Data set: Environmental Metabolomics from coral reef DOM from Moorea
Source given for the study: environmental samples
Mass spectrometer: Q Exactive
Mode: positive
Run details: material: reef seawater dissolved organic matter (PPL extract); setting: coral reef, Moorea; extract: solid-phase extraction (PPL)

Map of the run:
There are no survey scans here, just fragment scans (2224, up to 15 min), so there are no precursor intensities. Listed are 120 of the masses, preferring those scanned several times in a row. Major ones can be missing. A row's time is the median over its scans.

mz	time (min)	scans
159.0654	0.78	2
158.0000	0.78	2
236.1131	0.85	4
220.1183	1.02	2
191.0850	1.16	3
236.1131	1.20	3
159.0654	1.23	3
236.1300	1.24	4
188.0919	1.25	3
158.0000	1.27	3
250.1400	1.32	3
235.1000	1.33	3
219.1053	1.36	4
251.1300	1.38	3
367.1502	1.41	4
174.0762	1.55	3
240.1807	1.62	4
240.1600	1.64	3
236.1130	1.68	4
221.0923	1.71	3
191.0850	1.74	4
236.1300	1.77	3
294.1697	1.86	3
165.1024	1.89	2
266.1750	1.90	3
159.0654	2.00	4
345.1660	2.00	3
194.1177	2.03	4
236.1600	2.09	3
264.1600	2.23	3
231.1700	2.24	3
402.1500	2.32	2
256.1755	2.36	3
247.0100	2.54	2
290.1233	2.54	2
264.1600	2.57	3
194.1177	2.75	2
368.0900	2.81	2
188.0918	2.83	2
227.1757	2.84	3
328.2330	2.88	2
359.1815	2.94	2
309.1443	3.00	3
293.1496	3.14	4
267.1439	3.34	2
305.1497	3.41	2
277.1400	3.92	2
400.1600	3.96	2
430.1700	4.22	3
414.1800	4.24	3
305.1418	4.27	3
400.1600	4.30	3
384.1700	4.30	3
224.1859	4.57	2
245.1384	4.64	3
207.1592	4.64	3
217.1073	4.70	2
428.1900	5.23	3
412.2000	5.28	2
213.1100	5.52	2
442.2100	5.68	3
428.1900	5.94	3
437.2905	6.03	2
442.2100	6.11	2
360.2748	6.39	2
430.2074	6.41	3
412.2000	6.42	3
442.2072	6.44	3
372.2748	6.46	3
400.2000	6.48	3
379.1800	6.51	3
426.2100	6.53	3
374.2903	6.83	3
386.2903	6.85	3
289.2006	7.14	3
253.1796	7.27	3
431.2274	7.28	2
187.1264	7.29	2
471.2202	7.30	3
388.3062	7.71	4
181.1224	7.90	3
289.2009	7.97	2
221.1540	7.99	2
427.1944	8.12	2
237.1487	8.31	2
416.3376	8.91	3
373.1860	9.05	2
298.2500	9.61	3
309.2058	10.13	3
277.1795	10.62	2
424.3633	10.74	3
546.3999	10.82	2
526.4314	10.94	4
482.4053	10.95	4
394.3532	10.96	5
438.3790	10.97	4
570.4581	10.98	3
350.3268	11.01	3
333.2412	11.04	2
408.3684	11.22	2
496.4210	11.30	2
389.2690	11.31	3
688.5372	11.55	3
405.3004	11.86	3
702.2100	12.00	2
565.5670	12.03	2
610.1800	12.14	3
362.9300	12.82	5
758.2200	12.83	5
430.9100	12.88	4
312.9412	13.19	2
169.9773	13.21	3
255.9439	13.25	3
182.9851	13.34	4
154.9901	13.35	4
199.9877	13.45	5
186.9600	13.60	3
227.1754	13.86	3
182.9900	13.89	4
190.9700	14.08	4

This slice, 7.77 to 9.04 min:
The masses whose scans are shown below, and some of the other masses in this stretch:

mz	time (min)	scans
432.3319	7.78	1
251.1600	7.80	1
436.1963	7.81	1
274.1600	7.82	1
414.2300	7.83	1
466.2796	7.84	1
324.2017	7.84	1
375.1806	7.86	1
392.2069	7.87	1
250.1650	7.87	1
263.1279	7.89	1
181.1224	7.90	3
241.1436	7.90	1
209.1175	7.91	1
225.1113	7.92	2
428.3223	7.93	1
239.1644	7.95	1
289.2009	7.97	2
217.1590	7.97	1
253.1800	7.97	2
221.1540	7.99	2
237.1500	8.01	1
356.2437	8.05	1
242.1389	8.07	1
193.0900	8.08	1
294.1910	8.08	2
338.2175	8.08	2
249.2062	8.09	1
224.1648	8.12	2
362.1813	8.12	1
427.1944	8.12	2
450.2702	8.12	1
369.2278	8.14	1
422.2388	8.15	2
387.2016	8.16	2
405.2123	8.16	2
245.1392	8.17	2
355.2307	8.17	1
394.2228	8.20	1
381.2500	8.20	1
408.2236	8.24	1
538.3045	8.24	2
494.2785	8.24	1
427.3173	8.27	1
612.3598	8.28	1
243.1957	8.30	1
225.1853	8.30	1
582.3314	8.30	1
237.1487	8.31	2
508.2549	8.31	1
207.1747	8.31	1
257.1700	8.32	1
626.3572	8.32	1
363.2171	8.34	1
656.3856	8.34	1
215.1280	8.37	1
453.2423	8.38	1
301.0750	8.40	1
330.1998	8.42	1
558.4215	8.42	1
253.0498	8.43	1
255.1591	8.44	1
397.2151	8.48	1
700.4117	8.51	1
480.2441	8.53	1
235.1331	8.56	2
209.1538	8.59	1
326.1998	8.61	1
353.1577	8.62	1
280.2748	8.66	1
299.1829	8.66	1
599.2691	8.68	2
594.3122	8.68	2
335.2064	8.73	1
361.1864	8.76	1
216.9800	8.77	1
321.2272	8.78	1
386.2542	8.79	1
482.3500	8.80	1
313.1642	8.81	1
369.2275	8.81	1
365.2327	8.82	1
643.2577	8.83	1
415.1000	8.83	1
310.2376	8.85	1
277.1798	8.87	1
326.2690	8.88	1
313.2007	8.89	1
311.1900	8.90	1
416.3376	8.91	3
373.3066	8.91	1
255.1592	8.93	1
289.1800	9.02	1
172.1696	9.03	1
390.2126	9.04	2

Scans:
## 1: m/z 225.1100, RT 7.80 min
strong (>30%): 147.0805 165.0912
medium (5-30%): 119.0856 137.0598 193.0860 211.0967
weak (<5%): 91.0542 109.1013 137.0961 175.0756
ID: Tentative formulas, best first: C10H18NaO4+, score 0.09. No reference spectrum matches.

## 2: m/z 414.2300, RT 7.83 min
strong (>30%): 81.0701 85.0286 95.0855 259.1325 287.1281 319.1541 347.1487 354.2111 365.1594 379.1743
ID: By mass alone: 95.0855 C7H11+, 85.0286 C4H5O2+, 81.0701 C6H9+. No confident formula. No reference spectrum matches.

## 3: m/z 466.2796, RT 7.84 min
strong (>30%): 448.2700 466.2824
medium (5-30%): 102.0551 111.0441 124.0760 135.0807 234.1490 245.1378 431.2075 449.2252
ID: Composition C25H40NO7+; not identified further. Confidence 1.00.
Peaks:
- 102.0551: C4H8NO2+
- 111.0441: C6H7O2+
- 124.0760: C7H10NO+
- 135.0807: C9H11O+
- 234.1490: C14H20NO2+
- 245.1378: C12H21O5+
- 448.2700: C25H38NO6+ (H2O lost)
- 466.2824: C25H40NO7+ (precursor)

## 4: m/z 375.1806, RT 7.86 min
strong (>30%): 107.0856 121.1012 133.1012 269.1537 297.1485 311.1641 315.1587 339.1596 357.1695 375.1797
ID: Composition C21H27O6+; not identified further. Confidence 1.00.
Peaks:
- 107.0856: C8H11+
- 121.1012: C9H13+
- 133.1012: C10H13+
- 269.1537: C18H21O2+ (C3H6O4 lost)
- 297.1485: C19H21O3+ (C2H6O3 lost)
- 311.1641: C20H23O3+ (CH2O2 + H2O lost)
- 315.1587: C19H23O4+ (C2H4O2 lost)
- 339.1596: C21H23O4+ (2 H2O lost)
- 357.1695: C21H25O5+ (H2O lost)
- 375.1797: C21H27O6+ (precursor)

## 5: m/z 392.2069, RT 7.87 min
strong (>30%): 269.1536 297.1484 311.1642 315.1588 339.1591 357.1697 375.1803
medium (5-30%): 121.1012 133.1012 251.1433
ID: C21H30NO6+; most likely C21H26O6 as [M+NH4]+. No structure assigned. Confidence 0.99.
Peaks:
- 121.1012: C9H13+
- 133.1012: C10H13+
- 251.1433: C18H19O+
- 269.1536: C18H21O2+ (C3H9NO4 lost)
- 297.1484: C19H21O3+
- 311.1642: C20H23O3+
- 315.1588: C19H23O4+ (C2H7NO2 lost)
- 339.1591: C21H23O4+ (2 H2O + NH3 lost)
- 357.1697: C21H25O5+ (H2O + NH3 lost)
- 375.1803: C21H27O6+ (NH3 lost)

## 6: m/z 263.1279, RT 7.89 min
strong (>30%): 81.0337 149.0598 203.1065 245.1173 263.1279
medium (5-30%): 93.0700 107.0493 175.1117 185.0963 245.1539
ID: Composition C15H19O4+; not identified further. Confidence 1.00.
Peaks:
- 81.0337: C5H5O+ (C10H14O3 lost)
- 93.0700: C7H9+ (C8H10O4 lost)
- 107.0493: C7H7O+ (C8H12O3 lost)
- 149.0598: C9H9O2+ (C6H10O2 lost)
- 175.1117: C12H15O+ (C3H4O3 lost)
- 185.0963: C13H13O+ (C2H6O3 lost)
- 203.1065: C13H15O2+ (C2H4O2 lost)
- 245.1173: C15H17O3+ (H2O lost)
- 263.1279: C15H19O4+ (precursor)

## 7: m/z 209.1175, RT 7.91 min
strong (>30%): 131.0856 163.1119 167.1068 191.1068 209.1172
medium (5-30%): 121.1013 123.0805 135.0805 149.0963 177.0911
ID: Composition C12H17O3+; not identified further. May be an in-source fragment. Confidence 1.00.
Peaks:
- 121.1013: C9H13+ (C3H4O3 lost)
- 123.0805: C8H11O+ (C4H6O2 lost)
- 131.0856: C10H11+ (C2H6O3 lost)
- 135.0805: C9H11O+ (C3H6O2 lost)
- 149.0963: C10H13O+ (C2H4O2 lost)
- 163.1119: C11H15O+ (CH2O2 lost)
- 167.1068: C10H15O2+ (C2H2O lost)
- 177.0911: C11H13O2+ (CH4O lost)
- 191.1068: C12H15O2+ (H2O lost)
- 209.1172: C12H17O3+ (precursor)

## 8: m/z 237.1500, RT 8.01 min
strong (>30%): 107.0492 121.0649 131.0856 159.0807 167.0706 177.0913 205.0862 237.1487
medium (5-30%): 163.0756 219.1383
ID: Composition C14H21O3+; not identified further. Confidence 0.92.
Peaks:
- 107.0492: C7H7O+ (C7H14O2 lost)
- 121.0649: C8H9O+ (C6H12O2 lost)
- 131.0856: C10H11+ (C4H10O3 lost)
- 159.0807: C11H11O+
- 163.0756: C10H11O2+ (C4H10O lost)
- 167.0706: C9H11O3+ (C5H10 lost)
- 177.0913: C11H13O2+ (C3H8O lost)
- 219.1383: C14H19O2+ (H2O lost)
- 237.1487: C14H21O3+ (precursor)

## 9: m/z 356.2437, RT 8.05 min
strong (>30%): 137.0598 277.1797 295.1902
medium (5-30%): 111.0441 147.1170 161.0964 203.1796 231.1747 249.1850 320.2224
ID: Composition C19H34NO5+; not identified further. Confidence 0.93.
Peaks:
- 111.0441: C6H7O2+
- 137.0598: C8H9O2+
- 147.1170: C11H15+
- 161.0964: C11H13O+
- 203.1796: C15H23+ (C4H11NO5 lost)
- 231.1747: C16H23O+
- 249.1850: C16H25O2+ (C3H9NO3 lost)
- 277.1797: C17H25O3+
- 295.1902: C17H27O4+ (C2H7NO lost)
- 320.2224: C19H30NO3+ (2 H2O lost)

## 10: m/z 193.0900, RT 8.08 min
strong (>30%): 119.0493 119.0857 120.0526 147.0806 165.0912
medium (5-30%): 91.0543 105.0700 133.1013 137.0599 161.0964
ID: No confident formula. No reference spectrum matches.

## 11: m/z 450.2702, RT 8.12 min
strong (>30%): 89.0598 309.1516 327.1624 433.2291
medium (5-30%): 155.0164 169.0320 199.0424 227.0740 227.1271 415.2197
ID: Ion formula probably C21H40NO9+. A better scan would help confirm this.

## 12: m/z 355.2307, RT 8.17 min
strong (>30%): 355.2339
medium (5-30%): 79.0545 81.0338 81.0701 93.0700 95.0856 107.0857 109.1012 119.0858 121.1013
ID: By mass alone: 121.1013 C9H13+, 119.0858 C9H11+, 109.1012 C8H13+, 107.0857 C8H11+, 95.0856 C7H11+, 93.0700 C7H9+, 81.0701 C6H9+, 81.0338 C5H5O+, 79.0545 C6H7+. Tentative formulas, best first: C20H35O3S+, score 0.45. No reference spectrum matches.

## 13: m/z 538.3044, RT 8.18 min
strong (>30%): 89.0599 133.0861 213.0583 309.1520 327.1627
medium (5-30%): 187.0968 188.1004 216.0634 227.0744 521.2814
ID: By mass alone: 133.0861 C6H13O3+, 89.0599 C4H9O2+. No confident formula. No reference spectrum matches.

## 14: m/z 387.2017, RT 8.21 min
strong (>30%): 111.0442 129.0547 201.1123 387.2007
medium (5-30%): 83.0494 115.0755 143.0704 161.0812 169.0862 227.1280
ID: Ion formula probably C19H31O8+. Confidence 0.85.
Peaks:
- 83.0494: C5H7O+
- 111.0442: C6H7O2+
- 115.0755: C6H11O2+
- 129.0547: C6H9O3+
- 143.0704: C7H11O3+
- 161.0812: C7H13O4+
- 169.0862: C9H13O3+
- 201.1123: C10H17O4+ (C9H14O4 lost)
- 227.1280: C12H19O4+ (C7H12O4 lost)
- 387.2007: C19H31O8+ (precursor)

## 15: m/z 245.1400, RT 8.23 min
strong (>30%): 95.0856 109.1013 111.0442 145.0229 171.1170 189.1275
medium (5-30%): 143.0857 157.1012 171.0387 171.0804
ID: By mass alone: 171.1170 C13H15+, 111.0442 C6H7O2+, 109.1013 C8H13+, 95.0856 C7H11+. No confident formula. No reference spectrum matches.

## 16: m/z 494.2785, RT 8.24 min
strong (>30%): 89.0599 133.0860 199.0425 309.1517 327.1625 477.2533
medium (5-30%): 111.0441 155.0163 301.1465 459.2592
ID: Ion formula probably C23H44NO8S+. Confidence 0.56.
Peaks:
- 89.0599: C4H9O2+
- 111.0441: C6H7O2+
- 133.0860: C6H13O3+
- 155.0163: C7H7O2S+
- 199.0425: C9H11O3S+
- 301.1465: C15H25O4S+ (C8H19NO4 lost)
- 477.2533: C23H41O8S+ (NH3 lost)

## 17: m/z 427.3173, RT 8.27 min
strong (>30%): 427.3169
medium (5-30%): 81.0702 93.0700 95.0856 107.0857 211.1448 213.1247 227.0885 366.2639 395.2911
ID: Losses from the precursor: CH4O to 395.2911. Tentative formulas, best first: C23H43N2O5+, score 0.64. If right, neutral C23H42N2O5, [M+H]+. If C23H43N2O5+: fragments: 395.2911 C22H39N2O4+, 366.2639 C21H36NO4+, 211.1448 C11H19N2O2+, 107.0857 C8H11+, 95.0856 C7H11+, 93.0700 C7H9+, 81.0702 C6H9+. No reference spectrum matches.

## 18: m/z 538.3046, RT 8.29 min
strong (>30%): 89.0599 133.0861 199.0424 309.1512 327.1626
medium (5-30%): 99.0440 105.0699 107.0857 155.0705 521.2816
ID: By mass alone: 155.0705 C8H11O3+, 133.0861 C6H13O3+, 107.0857 C8H11+, 105.0699 C8H9+, 99.0440 C5H7O2+, 89.0599 C4H9O2+. No confident formula. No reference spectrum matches.

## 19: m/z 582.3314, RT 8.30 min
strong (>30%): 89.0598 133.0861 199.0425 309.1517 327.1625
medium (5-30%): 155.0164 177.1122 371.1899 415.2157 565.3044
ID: Ion formula probably C27H52NO10S+. Confidence 0.56.
Peaks:
- 89.0598: C4H9O2+
- 133.0861: C6H13O3+
- 155.0164: C7H7O2S+
- 177.1122: C8H17O4+
- 199.0425: C9H11O3S+
- 309.1517: C17H25O3S+
- 565.3044: C27H49O10S+ (NH3 lost)

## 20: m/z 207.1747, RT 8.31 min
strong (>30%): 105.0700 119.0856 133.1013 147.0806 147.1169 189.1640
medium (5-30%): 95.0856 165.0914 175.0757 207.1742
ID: Composition C14H23O+; not identified further. Confidence 1.00.
Peaks:
- 95.0856: C7H11+ (C7H12O lost)
- 105.0700: C8H9+ (C6H14O lost)
- 119.0856: C9H11+ (C5H12O lost)
- 133.1013: C10H13+ (C4H10O lost)
- 147.1169: C11H15+ (C3H8O lost)
- 189.1640: C14H21+ (H2O lost)
- 207.1742: C14H23O+ (precursor)

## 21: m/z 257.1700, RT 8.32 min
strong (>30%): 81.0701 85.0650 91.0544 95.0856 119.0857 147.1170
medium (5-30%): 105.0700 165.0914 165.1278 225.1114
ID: By mass alone: 165.1278 C11H17O+, 95.0856 C7H11+, 85.0650 C5H9O+, 81.0701 C6H9+. No confident formula. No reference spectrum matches.

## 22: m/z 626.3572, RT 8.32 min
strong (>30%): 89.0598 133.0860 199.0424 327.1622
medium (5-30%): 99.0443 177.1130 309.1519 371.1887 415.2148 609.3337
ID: By mass alone: 133.0860 C6H13O3+, 99.0443 C5H7O2+, 89.0598 C4H9O2+. No confident formula. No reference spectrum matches.

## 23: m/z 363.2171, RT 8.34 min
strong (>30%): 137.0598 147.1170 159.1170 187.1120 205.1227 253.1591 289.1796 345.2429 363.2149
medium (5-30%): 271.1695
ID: Ion formula probably C21H31O5+. The call may need more than this one scan. Confidence 0.63.
Peaks:
- 137.0598: C8H9O2+
- 147.1170: C11H15+
- 159.1170: C12H15+
- 187.1120: C13H15O+ (C8H16O4 lost)
- 205.1227: C13H17O2+ (C8H14O3 lost)
- 253.1591: C18H21O+
- 271.1695: C18H23O2+ (C3H8O3 lost)
- 289.1796: C18H25O3+ (C3H6O2 lost)
- 363.2149: C21H31O5+ (precursor)

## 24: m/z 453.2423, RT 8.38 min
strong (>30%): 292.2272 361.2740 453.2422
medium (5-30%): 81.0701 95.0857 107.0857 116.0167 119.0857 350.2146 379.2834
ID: Tentative formulas, best first: C23H37N2O5S+, score 0.68. If C23H37N2O5S+: assigned product ions: 361.2740 C23H37O3+, 350.2146 C20H32NO2S+, 292.2272 C18H30NO2+, 119.0857 C9H11+, 116.0167 C4H6NOS+, 107.0857 C8H11+, 95.0857 C7H11+, 81.0701 C6H9+. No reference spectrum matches.

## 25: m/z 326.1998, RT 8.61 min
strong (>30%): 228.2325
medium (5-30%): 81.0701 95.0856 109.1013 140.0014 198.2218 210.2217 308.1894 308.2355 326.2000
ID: C14H32NO5S+; most likely C14H31NO5S as [M+H]+. No structure assigned. Confidence 0.96. Class: Organic sulfuric acids and derivatives.
Peaks:
- 81.0701: C6H9+
- 95.0856: C7H11+
- 109.1013: C8H13+
- 140.0014: C2H6NO4S+ (C12H26O lost)
- 198.2218: C13H28N+ (CH4O5S lost)
- 228.2325: C14H30NO+ (H2O4S lost)
- 308.1894: C14H30NO4S+ (H2O lost)
- 326.2000: C14H32NO5S+ (precursor)

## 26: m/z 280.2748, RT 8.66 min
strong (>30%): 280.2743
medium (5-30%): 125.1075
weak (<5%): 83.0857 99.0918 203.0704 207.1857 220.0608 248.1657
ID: Ion formula probably C17H34N3+. Confidence 0.81.
Peaks:
- 83.0857: C6H11+ (C11H23N3 lost)
- 99.0918: C5H11N2+ (C12H23N lost)
- 125.1075: C7H13N2+ (C10H21N lost)
- 207.1857: C13H23N2+ (C4H11N lost)
- 280.2743: C17H34N3+ (precursor)

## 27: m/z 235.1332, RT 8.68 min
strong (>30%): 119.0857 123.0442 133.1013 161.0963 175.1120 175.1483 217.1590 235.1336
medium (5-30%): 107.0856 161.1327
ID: C14H19O3+; most likely C14H18O3 as [M+H]+. No structure assigned. Confidence 0.81.
Peaks:
- 107.0856: C8H11+ (C6H8O3 lost)
- 119.0857: C9H11+ (C5H8O3 lost)
- 123.0442: C7H7O2+ (C7H12O lost)
- 133.1013: C10H13+ (C4H6O3 lost)
- 161.0963: C11H13O+ (C3H6O2 lost)
- 161.1327: C12H17+ (C2H2O3 lost)
- 175.1120: C12H15O+ (C2H4O2 lost)
- 235.1336: C14H19O3+ (precursor)

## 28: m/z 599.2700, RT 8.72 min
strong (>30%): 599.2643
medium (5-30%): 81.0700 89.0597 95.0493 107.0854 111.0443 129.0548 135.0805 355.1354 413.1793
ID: C27H44NaO13+; most likely C27H44O13 as [M+Na]+. No structure assigned. Confidence 0.85. Class: Carboxylic acids and derivatives. Another ion of the same compound would help confirm this.
Peaks:
- 81.0700: C6H9+
- 89.0597: C4H9O2+
- 95.0493: C6H7O+
- 107.0854: C8H11+
- 111.0443: C6H7O2+
- 129.0548: C6H9O3+
- 135.0805: C9H11O+
- 355.1354: C15H24NaO8+
- 599.2643: C27H44NaO13+ (precursor)

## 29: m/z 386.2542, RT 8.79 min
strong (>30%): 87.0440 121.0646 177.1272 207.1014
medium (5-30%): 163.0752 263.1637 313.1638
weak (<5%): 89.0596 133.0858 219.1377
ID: Composition C20H36NO6+; not identified further. Confidence 1.00. Class: Benzene and substituted derivatives.
Peaks:
- 87.0440: C4H7O2+
- 121.0646: C8H9O+
- 133.0858: C6H13O3+
- 163.0752: C10H11O2+
- 177.1272: C12H17O+
- 207.1014: C12H15O3+
- 313.1638: C16H25O6+ (C4H11N lost)

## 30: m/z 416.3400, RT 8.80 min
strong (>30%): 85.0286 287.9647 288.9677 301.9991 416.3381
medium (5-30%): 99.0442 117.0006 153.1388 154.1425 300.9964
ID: By mass alone: 153.1388 C9H17N2+, 99.0442 C5H7O2+, 85.0286 C4H5O2+. No confident formula. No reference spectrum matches.

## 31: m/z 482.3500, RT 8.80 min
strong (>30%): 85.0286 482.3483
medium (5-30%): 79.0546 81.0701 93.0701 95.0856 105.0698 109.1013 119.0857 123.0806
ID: acylcarnitine; CAR 20:3;O2; C27H47NO6; [M+H]+. The places of the oxygens and of any double bond are not determined.
Peaks:
- 79.0546: C6H7+
- 81.0701: C6H9+
- 85.0286: C4H5O2+
- 93.0701: C7H9+
- 95.0856: C7H11+
- 105.0698: C8H9+
- 109.1013: C8H13+
- 119.0857: C9H11+
- 123.0806: C8H11O+
- 482.3483: C27H48NO6+ (precursor)

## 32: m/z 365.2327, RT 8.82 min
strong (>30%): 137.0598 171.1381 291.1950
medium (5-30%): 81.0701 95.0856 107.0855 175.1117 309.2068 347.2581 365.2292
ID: Ion formula probably C21H33O5+. Confidence 0.90.
Peaks:
- 81.0701: C6H9+
- 95.0856: C7H11+
- 107.0855: C8H11+
- 137.0598: C8H9O2+
- 171.1381: C10H19O2+ (C11H14O3 lost)
- 175.1117: C12H15O+ (C9H18O4 lost)
- 291.1950: C18H27O3+ (C3H6O2 lost)
- 309.2068: C18H29O4+ (C3H4O lost)
- 365.2292: C21H33O5+ (precursor)

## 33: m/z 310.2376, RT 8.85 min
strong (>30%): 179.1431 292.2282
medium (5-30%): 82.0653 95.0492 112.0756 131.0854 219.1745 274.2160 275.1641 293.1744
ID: Composition C18H32NO3+; not identified further. Confidence 0.94.
Candidates for C18H31NO3 [M+H]+, with the chance of each:
- CCCCCCCc1ccc(CCC=CC(O)C(N)CO)o1 (in silico) 0.10
- not listed 0.90
Peaks:
- 82.0653: C5H8N+
- 95.0492: C6H7O+
- 112.0756: C6H10NO+ (C12H22O2 lost)
- 131.0854: C10H11+
- 179.1431: C12H19O+ (C6H13NO2 lost)
- 219.1745: C15H23O+ (C3H9NO2 lost)
- 274.2160: C18H28NO+ (2 H2O lost)
- 292.2282: C18H30NO2+ (H2O lost)

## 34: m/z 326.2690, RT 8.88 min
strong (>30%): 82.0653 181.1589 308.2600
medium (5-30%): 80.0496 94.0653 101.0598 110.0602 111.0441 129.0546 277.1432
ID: Composition C19H36NO3+; not identified further. Confidence 0.99.
Peaks:
- 80.0496: C5H6N+
- 82.0653: C5H8N+
- 94.0653: C6H8N+
- 101.0598: C5H9O2+
- 110.0602: C6H8NO+
- 111.0441: C6H7O2+
- 129.0546: C6H9O3+ (C13H27N lost)
- 181.1589: C12H21O+ (C7H15NO2 lost)

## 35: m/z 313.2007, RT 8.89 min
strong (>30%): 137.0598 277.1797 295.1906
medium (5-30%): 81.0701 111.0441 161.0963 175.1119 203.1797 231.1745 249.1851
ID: Composition C17H29O5+; not identified further. Confidence 0.99.
Peaks:
- 81.0701: C6H9+
- 111.0441: C6H7O2+
- 137.0598: C8H9O2+ (C9H20O3 lost)
- 161.0963: C11H13O+
- 203.1797: C15H23+ (C2H6O5 lost)
- 231.1745: C16H23O+
- 249.1851: C16H25O2+ (CH2O2 + H2O lost)
- 277.1797: C17H25O3+ (2 H2O lost)
- 295.1906: C17H27O4+ (H2O lost)

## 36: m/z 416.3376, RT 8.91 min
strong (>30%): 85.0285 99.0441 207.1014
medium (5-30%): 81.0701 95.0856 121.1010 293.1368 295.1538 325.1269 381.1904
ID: By mass alone: 121.1010 C9H13+, 99.0441 C5H7O2+, 95.0856 C7H11+, 85.0285 C4H5O2+, 81.0701 C6H9+. Tentative formulas, best first: C23H46NO5+, score 0.48. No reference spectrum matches.

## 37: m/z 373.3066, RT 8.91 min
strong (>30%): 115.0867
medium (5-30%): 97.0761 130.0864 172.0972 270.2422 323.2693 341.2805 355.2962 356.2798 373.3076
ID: C20H41N2O4+; most likely C20H40N2O4 as [M+H]+. No structure assigned. Confidence 0.99. Class: Carboxylic acids and derivatives.
Candidates for C20H40N2O4 [M+H]+, with the chance of each:
- CCCCCCCCCCCCC(O)CC(=O)NC(CCCN)C(=O)O (in silico) 0.06
- not listed 0.94
Peaks:
- 97.0761: C5H9N2+
- 115.0867: C5H11N2O+
- 130.0864: C6H12NO2+
- 172.0972: C8H14NO3+
- 270.2422: C16H32NO2+ (C4H9NO2 lost)
- 323.2693: C19H35N2O2+
- 341.2805: C19H37N2O3+ (CH4O lost)
- 355.2962: C20H39N2O3+ (H2O lost)
- 356.2798: C20H38NO4+ (NH3 lost)
- 373.3076: C20H41N2O4+ (precursor)

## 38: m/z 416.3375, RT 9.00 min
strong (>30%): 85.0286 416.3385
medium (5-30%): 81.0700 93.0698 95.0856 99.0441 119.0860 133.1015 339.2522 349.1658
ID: acylcarnitine; CAR 16:0;O; C23H45NO5; [M+H]+. Only the carbons, unsaturation and extra oxygens of the chain are known.
Peaks:
- 81.0700: C6H9+
- 85.0286: C4H5O2+
- 93.0698: C7H9+
- 95.0856: C7H11+
- 99.0441: C5H7O2+
- 119.0860: C9H11+
- 133.1015: C10H13+
- 339.2522: C20H35O4+
- 416.3385: C23H46NO5+ (precursor)

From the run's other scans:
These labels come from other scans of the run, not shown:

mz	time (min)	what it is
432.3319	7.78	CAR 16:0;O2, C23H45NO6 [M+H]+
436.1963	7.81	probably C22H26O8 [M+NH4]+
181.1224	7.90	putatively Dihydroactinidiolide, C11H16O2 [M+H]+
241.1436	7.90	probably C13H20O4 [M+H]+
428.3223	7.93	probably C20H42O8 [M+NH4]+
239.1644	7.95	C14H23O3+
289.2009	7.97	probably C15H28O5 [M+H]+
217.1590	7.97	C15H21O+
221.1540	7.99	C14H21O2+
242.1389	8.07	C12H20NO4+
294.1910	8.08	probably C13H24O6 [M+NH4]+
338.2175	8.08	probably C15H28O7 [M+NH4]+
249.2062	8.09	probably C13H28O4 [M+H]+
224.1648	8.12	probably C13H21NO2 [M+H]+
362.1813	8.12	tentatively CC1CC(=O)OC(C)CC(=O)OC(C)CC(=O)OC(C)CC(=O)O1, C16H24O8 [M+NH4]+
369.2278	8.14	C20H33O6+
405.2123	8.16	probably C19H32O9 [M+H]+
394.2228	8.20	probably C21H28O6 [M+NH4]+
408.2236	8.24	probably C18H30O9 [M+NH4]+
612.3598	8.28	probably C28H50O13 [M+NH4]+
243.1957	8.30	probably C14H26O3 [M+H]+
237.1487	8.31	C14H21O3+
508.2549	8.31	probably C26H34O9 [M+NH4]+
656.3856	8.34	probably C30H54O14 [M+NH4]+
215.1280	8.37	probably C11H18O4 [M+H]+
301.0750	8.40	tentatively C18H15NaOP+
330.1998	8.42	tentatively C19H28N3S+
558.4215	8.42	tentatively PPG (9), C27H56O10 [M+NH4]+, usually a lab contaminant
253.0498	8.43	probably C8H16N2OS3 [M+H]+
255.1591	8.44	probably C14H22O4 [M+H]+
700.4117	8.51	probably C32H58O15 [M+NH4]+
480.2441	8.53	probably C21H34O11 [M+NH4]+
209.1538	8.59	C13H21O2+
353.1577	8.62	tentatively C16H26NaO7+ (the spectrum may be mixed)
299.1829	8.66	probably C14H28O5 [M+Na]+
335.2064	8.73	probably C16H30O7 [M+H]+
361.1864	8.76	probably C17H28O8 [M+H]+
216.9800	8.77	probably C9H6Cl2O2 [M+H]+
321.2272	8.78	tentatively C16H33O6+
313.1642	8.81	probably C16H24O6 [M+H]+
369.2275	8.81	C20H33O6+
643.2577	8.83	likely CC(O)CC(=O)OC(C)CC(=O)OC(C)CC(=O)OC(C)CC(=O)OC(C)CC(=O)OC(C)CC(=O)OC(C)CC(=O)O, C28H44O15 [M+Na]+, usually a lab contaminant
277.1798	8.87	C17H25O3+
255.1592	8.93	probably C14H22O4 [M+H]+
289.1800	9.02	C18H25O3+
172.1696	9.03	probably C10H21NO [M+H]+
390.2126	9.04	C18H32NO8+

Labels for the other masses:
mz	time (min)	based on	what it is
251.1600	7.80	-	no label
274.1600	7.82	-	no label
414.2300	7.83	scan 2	no label
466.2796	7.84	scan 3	C25H40NO7+
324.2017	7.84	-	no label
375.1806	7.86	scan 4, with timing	probably [M+H]+ of the molecule that gives 392.2069 (C21H26O6)
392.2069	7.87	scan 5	probably C21H26O6 [M+NH4]+
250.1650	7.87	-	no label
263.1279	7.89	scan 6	C15H19O4+
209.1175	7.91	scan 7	C12H17O3+
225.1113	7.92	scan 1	no label
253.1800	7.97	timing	probably [M+H-2H2O]+ of the molecule that gives 289.2009 (C15H28O5)
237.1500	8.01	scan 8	C14H21O3+
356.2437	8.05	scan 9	C19H34NO5+
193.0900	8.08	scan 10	no label
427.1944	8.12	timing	probably [M+Na]+ of the molecule that gives 405.2123 (C19H32O9)
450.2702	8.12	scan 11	tentatively C21H40NO9+
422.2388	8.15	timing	probably [M+NH4]+ of the molecule that gives 405.2123 (C19H32O9)
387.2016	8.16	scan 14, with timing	probably [M+H-H2O]+ of the molecule that gives 405.2123 (C19H32O9)
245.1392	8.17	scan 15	no label
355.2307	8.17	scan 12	no label
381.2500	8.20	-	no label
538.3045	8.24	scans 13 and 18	no label
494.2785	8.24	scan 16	tentatively C23H44NO8S+
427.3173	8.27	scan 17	no label
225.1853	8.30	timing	probably [M+H-H2O]+ of the molecule that gives 243.1957 (C14H26O3)
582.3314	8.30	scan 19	tentatively C27H52NO10S+
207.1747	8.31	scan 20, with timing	probably [M+H-2H2O]+ of the molecule that gives 243.1957 (C14H26O3)
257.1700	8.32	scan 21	no label
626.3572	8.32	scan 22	no label
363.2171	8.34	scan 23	tentatively C21H31O5+
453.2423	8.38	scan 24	no label
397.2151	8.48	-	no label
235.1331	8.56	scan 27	probably C14H18O3 [M+H]+
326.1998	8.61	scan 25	probably C14H31NO5S [M+H]+
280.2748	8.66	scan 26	tentatively C17H34N3+
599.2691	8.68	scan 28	probably C27H44O13 [M+Na]+
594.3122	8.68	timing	probably [M+NH4]+ of the molecule that gives 599.2691 (C27H44O13)
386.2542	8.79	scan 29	C20H36NO6+
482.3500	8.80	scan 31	CAR 20:3;O2, C27H47NO6 [M+H]+
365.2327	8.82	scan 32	tentatively C21H33O5+
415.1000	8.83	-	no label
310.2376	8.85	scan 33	C18H32NO3+
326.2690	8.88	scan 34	C19H36NO3+
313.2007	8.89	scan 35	C17H29O5+
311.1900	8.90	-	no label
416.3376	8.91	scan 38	CAR 16:0;O, C23H45NO5 [M+H]+
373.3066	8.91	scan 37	probably C20H40N2O4 [M+H]+

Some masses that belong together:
- At 7.87 min, 2 masses probably come from one molecule, C21H26O6: 392.2069 [M+NH4]+ and 375.1806 [M+H]+.
- At 7.97 min, 2 masses probably come from one molecule, C15H28O5: 289.2009 [M+H]+ and 253.1800 [M+H-2H2O]+.
- At 8.16 min, 4 masses probably come from one molecule, C19H32O9: 405.2123 [M+H]+, 427.1944 [M+Na]+, 422.2388 [M+NH4]+ and 387.2016 [M+H-H2O]+.
- At 8.30 min, 3 masses probably come from one molecule, C14H26O3: 243.1957 [M+H]+, 225.1853 [M+H-H2O]+ and 207.1747 [M+H-2H2O]+.
- At 8.68 min, 2 masses probably come from one molecule, C27H44O13: 599.2691 [M+Na]+ and 594.3122 [M+NH4]+.